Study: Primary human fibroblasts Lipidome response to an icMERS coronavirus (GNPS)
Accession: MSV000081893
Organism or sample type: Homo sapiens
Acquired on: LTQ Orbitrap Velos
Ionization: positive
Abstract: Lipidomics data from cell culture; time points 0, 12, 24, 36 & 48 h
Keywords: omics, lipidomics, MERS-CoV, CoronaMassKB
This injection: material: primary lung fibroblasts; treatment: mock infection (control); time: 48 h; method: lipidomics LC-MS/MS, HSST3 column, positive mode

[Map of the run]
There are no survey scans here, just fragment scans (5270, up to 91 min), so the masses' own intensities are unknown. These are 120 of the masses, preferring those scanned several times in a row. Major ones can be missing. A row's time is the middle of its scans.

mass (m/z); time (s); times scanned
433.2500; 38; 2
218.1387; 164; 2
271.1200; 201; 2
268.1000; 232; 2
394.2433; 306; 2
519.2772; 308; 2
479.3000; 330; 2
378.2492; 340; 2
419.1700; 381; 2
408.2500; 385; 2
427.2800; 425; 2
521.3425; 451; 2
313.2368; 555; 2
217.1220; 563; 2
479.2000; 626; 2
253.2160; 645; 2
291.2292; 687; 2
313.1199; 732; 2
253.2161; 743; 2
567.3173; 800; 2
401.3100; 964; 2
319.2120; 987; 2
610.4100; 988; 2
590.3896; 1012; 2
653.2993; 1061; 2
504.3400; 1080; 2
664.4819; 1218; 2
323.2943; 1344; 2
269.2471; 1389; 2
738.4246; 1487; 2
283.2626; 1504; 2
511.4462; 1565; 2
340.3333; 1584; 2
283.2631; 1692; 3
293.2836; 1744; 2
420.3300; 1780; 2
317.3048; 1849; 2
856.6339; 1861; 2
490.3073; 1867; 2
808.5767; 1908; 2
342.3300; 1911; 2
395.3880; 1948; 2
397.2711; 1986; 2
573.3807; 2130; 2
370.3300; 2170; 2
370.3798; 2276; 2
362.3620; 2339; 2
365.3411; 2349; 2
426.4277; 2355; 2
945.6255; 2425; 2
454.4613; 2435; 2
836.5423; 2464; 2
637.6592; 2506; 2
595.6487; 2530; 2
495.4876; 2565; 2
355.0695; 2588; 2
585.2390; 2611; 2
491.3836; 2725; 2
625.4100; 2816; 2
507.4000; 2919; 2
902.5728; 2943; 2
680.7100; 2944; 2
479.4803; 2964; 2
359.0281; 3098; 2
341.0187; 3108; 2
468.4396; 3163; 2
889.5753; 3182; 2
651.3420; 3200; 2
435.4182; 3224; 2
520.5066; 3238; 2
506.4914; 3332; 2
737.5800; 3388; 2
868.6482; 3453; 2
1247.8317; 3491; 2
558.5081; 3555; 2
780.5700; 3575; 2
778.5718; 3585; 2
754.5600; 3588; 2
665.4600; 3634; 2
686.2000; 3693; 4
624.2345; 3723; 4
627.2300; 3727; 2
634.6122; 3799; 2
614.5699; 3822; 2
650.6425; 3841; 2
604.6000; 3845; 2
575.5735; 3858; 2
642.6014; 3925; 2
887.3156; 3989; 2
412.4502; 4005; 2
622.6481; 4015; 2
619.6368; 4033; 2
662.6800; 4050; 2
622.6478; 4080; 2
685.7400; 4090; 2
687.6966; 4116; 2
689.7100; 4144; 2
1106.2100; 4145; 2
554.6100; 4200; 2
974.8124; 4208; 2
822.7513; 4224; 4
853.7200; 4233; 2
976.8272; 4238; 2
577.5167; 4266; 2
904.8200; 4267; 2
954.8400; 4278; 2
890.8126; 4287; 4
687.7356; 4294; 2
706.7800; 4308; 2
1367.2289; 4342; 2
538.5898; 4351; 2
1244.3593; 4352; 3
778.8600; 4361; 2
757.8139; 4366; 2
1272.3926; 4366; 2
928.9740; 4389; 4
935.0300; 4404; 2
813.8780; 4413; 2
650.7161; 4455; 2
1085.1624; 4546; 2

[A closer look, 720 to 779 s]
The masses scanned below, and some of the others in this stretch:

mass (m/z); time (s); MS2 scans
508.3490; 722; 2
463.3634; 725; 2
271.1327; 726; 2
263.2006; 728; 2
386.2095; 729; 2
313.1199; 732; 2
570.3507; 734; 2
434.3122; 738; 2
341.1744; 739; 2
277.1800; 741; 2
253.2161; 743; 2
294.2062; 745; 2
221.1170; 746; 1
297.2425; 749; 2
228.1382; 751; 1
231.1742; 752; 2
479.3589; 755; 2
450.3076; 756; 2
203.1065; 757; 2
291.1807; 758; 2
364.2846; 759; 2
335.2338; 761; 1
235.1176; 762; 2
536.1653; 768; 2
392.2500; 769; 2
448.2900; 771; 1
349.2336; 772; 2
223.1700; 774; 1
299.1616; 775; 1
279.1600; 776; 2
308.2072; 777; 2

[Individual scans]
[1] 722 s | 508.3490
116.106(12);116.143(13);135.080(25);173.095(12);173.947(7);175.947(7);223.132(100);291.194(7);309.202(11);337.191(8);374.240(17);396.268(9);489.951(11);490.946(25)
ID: Fragments with one fitting formula: 116.143 C7H18N+. Formula: undetermined. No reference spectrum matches.

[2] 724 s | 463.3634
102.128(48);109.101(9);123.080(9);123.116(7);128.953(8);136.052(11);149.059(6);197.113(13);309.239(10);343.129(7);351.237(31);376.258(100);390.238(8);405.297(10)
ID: Fragments with one fitting formula: 123.116 C9H15+, 109.101 C8H13+, 102.128 C6H16N+. Formula: undetermined. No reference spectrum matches.

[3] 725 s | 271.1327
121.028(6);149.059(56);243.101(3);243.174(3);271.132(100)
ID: [M+H]+ of C17H18O3; a weak lead is bis(4-ethoxyphenyl)methanone, CCOc1ccc(C(=O)c2ccc(OCC)cc2)cc1 or something close to it. Likely class: Benzene and substituted derivatives.
Annotated peaks:
- 271.132 precursor
- 243.101 C15H15O3+ (C2H4 lost)
- 149.059 C9H9O2+ (C8H10O lost)
- 121.028 C7H5O2+ (C10H14O lost)
Ranked candidates for C17H18O3 [M+H]+:
- 0.44 bis(4-ethoxyphenyl)methanone, CCOc1ccc(C(=O)c2ccc(OCC)cc2)cc1
- 0.03 bis(3-ethyl-4-hydroxyphenyl)methanone, CCc1cc(C(=O)c2ccc(O)c(CC)c2)ccc1O
- 0.53 something else

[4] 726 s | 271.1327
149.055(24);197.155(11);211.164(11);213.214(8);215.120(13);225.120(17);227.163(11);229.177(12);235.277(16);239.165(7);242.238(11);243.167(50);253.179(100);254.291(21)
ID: Composition C17H19O3+; not identified further. A better scan would help confirm this. Some main peaks are unassigned, so the spectrum may be mixed.

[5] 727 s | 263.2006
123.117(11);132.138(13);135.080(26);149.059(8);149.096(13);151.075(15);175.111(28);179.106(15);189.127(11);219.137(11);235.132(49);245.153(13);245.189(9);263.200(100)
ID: Best ion formula, uncertain: C17H27O2+.
Annotated peaks:
- 263.200 precursor
- 245.189 C17H25O+ (H2O lost)
- 219.137 C14H19O2+ (C3H8 lost)
- 189.127 C13H17O+ (C4H10O lost)
- 179.106 C11H15O2+ (C6H12 lost)
- 175.111 C12H15O+ (C5H12O lost)
- 151.075 C9H11O2+ (C8H16 lost)
- 149.096 C10H13O+ (C7H14O lost)
- 149.059 C9H9O2+ (C8H18 lost)
- 135.080 C9H11O+ (C8H16O lost)
- 123.117 C9H15+ (C8H12O2 lost)

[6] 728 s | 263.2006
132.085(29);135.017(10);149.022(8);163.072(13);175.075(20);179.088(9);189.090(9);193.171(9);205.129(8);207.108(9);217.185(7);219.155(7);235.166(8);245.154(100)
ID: Best ion formula, uncertain: C17H27O2+. A better scan would help confirm this. Some main peaks are unassigned, so the spectrum may be mixed.

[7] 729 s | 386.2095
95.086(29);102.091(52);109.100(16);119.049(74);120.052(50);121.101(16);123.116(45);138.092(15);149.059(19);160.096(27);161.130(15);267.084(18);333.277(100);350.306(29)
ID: Fragments with one fitting formula: 138.092 C8H12NO+, 123.116 C9H15+, 121.101 C9H13+, 95.086 C7H11+. Formula: undetermined. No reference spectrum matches.

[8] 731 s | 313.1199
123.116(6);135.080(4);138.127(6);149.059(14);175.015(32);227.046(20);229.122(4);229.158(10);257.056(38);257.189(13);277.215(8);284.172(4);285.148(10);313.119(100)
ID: Precursor loses C4H8 to 257.056. Fragments with one fitting formula: 138.127 C9H16N+, 123.116 C9H15+. Formula: undetermined. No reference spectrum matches.

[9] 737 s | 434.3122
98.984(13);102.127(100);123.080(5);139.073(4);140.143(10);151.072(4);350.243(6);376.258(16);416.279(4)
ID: Fragments with one fitting formula: 140.143 C9H18N+, 102.127 C6H16N+. Formula: undetermined. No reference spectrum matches.

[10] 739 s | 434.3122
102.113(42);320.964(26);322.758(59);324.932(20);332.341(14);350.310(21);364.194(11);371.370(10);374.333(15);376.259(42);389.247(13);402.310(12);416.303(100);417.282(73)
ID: Best ion formula, uncertain: C23H40N5O3+.

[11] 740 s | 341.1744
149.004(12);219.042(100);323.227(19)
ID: Composition C21H25O4+; not identified further. A better scan would help confirm this. Some main peaks are unassigned, so the spectrum may be mixed.

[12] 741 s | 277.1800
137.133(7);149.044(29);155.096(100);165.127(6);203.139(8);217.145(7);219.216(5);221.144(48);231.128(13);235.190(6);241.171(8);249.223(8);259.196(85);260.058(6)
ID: Composition C17H25O3+; not identified further. A better scan would help confirm this. Some main peaks are unassigned, so the spectrum may be mixed.

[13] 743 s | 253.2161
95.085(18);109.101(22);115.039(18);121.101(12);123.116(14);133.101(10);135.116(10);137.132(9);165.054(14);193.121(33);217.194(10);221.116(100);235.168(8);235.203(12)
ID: Precursor loses 2 H2O to 217.194. Fragments with one fitting formula: 137.132 C10H17+, 135.116 C10H15+, 123.116 C9H15+, 121.101 C9H13+, 109.101 C8H13+, 95.085 C7H11+. Formula: undetermined. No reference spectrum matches.

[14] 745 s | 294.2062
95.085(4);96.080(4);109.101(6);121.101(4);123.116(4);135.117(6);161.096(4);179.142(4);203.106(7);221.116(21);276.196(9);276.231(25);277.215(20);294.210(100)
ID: Precursor loses H2O to 276.196. Fragments with one fitting formula: 135.117 C10H15+, 121.101 C9H13+, 109.101 C8H13+, 96.080 C6H10N+, 95.085 C7H11+. Formula: undetermined. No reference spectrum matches.

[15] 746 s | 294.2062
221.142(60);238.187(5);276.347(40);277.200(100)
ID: Best ion formula, uncertain: C17H28NO3+. Some main peaks are unassigned, so the spectrum may be mixed.

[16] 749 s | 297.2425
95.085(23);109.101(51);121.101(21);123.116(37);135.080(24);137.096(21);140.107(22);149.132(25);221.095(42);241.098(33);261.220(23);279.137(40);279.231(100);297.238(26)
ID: Composition C18H33O3+; not identified further.
Annotated peaks:
- 297.238 precursor
- 279.231 C18H31O2+ (H2O lost)
- 261.220 C18H29O+ (2 H2O lost)
- 149.132 C11H17+ (C7H16O3 lost)
- 137.096 C9H13O+ (C9H20O2 lost)
- 135.080 C9H11O+
- 123.116 C9H15+ (C9H18O3 lost)
- 121.101 C9H13+ (C9H20O3 lost)
- 109.101 C8H13+ (C10H20O3 lost)
- 95.085 C7H11+

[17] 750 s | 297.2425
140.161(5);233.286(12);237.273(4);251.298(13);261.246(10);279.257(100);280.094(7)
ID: Composition C18H33O3+; not identified further. A better scan would help confirm this. Some main peaks are unassigned, so the spectrum may be mixed.

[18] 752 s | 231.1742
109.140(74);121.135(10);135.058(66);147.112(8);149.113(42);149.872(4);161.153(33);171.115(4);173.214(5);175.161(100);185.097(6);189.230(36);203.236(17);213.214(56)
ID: Composition C16H23O+; not identified further. A better scan would help confirm this. Some main peaks are unassigned, so the spectrum may be mixed.

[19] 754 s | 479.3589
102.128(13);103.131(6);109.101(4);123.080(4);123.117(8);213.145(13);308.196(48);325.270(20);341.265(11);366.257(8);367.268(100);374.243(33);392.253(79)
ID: Fragments with one fitting formula: 123.117 C9H15+, 102.128 C6H16N+. Formula: undetermined. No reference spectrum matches.

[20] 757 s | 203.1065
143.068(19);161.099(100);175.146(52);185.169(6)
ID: Composition C13H15O2+; not identified further. A better scan would help confirm this. Some main peaks are unassigned, so the spectrum may be mixed.

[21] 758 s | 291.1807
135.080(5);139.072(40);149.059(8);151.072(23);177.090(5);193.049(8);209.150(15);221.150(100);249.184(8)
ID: Best ion formula, uncertain: C15H23N4O2+. The call may need more than this one scan.
Annotated peaks:
- 177.090 C11H13O2+ (C4H10N4 lost)
- 149.059 C9H9O2+ (C6H14N4 lost)
- 135.080 C9H11O+ (C6H12N4O lost)

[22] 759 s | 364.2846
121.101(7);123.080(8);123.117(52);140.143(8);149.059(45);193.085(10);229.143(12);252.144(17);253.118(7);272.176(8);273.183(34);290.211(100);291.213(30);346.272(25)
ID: Best ion formula, uncertain: C22H38NO3+. A better scan would help confirm this.
Annotated peaks:
- 346.272 C22H36NO2+ (H2O lost)
- 290.211 C18H28NO2+ (C4H10O lost)
- 193.085 C11H13O3+ (C11H25N lost)
- 149.059 C9H9O2+
- 140.143 C9H18N+
- 123.117 C9H15+
- 123.080 C8H11O+
- 121.101 C9H13+

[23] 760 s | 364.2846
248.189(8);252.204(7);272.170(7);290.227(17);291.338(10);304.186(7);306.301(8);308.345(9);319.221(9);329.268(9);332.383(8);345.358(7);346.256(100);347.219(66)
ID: Best ion formula, uncertain: C22H38NO3+. A better scan would help confirm this.

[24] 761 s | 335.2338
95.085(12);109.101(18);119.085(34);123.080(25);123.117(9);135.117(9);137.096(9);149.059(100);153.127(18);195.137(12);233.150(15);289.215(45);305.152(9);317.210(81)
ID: Fragments with one fitting formula: 135.117 C10H15+, 123.117 C9H15+, 119.085 C9H11+, 109.101 C8H13+, 95.085 C7H11+. Formula: undetermined. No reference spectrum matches.

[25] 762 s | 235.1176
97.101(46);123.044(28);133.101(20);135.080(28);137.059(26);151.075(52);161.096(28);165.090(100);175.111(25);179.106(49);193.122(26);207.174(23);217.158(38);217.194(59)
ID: Fragments with one fitting formula: 97.101 C7H13+. Formula: undetermined. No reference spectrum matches.

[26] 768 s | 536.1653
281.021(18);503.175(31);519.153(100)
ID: Likely siloxane background ion. A better scan would help confirm this.

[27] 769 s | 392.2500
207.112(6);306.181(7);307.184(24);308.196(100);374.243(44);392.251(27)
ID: Ranked ion formulas (unconfirmed): C19H35N3NaO4+ 0.26. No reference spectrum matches.

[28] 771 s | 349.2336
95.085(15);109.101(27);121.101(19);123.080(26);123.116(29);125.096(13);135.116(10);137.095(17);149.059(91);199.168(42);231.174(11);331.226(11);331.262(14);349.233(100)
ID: Ranked ion formulas (unconfirmed): C21H33O4+ 0.60; C19H34NaO4+ 0.10. Assuming C21H33O4+: assigned product ions: 331.226 C21H31O3+, 231.174 C16H23O+, 199.168 C12H23O2+, 149.059 C9H9O2+, 137.095 C9H13O+, 135.116 C10H15+, 125.096 C8H13O+, 123.116 C9H15+, 123.080 C8H11O+, 121.101 C9H13+, 109.101 C8H13+, 95.085 C7H11+. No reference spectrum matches.

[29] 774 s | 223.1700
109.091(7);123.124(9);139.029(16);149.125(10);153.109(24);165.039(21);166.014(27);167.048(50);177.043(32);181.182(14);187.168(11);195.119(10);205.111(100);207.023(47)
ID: Best ion formula, uncertain: C14H23O2+. A better scan would help confirm this. Some main peaks are unassigned, so the spectrum may be mixed.

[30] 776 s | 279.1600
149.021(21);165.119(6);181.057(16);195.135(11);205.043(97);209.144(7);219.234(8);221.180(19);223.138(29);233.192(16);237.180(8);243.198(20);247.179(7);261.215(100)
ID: Composition C16H23O4+; not identified further. A better scan would help confirm this. Some main peaks are unassigned, so the spectrum may be mixed.

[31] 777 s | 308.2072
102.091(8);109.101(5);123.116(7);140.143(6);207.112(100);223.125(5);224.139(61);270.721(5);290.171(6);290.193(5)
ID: Fragments with one fitting formula: 140.143 C9H18N+, 123.116 C9H15+, 109.101 C8H13+. Formula: undetermined. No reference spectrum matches.

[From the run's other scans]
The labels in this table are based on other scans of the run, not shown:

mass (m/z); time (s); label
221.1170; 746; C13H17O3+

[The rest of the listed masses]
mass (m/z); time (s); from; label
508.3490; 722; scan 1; unlabelled
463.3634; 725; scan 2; unlabelled
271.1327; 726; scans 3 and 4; tentatively bis(4-ethoxyphenyl)methanone or an isomer, C17H18O3 [M+H]+
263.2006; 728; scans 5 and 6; tentatively C17H27O2+
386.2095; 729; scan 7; unlabelled
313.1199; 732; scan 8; unlabelled
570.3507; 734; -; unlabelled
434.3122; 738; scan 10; tentatively C23H40N5O3+
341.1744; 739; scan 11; probably C21H25O4+ (the spectrum may be mixed)
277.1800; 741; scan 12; probably C17H25O3+ (the spectrum may be mixed)
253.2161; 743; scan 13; unlabelled
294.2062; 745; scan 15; tentatively C17H28NO3+ (the spectrum may be mixed)
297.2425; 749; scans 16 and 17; C18H33O3+
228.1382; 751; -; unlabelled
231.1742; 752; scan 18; probably C16H23O+ (the spectrum may be mixed)
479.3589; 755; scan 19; unlabelled
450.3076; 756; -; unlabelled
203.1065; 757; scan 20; probably C13H15O2+ (the spectrum may be mixed)
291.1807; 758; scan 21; tentatively C15H23N4O2+
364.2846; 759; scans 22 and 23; tentatively C22H38NO3+
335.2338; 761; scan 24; unlabelled
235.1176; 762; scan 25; unlabelled
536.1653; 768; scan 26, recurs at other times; probably a siloxane background ion (perhaps background, or a peak's tail)
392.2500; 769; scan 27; unlabelled
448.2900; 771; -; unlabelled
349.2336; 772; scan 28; unlabelled
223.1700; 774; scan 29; tentatively C14H23O2+ (the spectrum may be mixed)
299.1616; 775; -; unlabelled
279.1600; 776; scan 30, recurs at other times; probably C16H23O4+ (the spectrum may be mixed) (perhaps background, or a peak's tail)
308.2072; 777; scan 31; unlabelled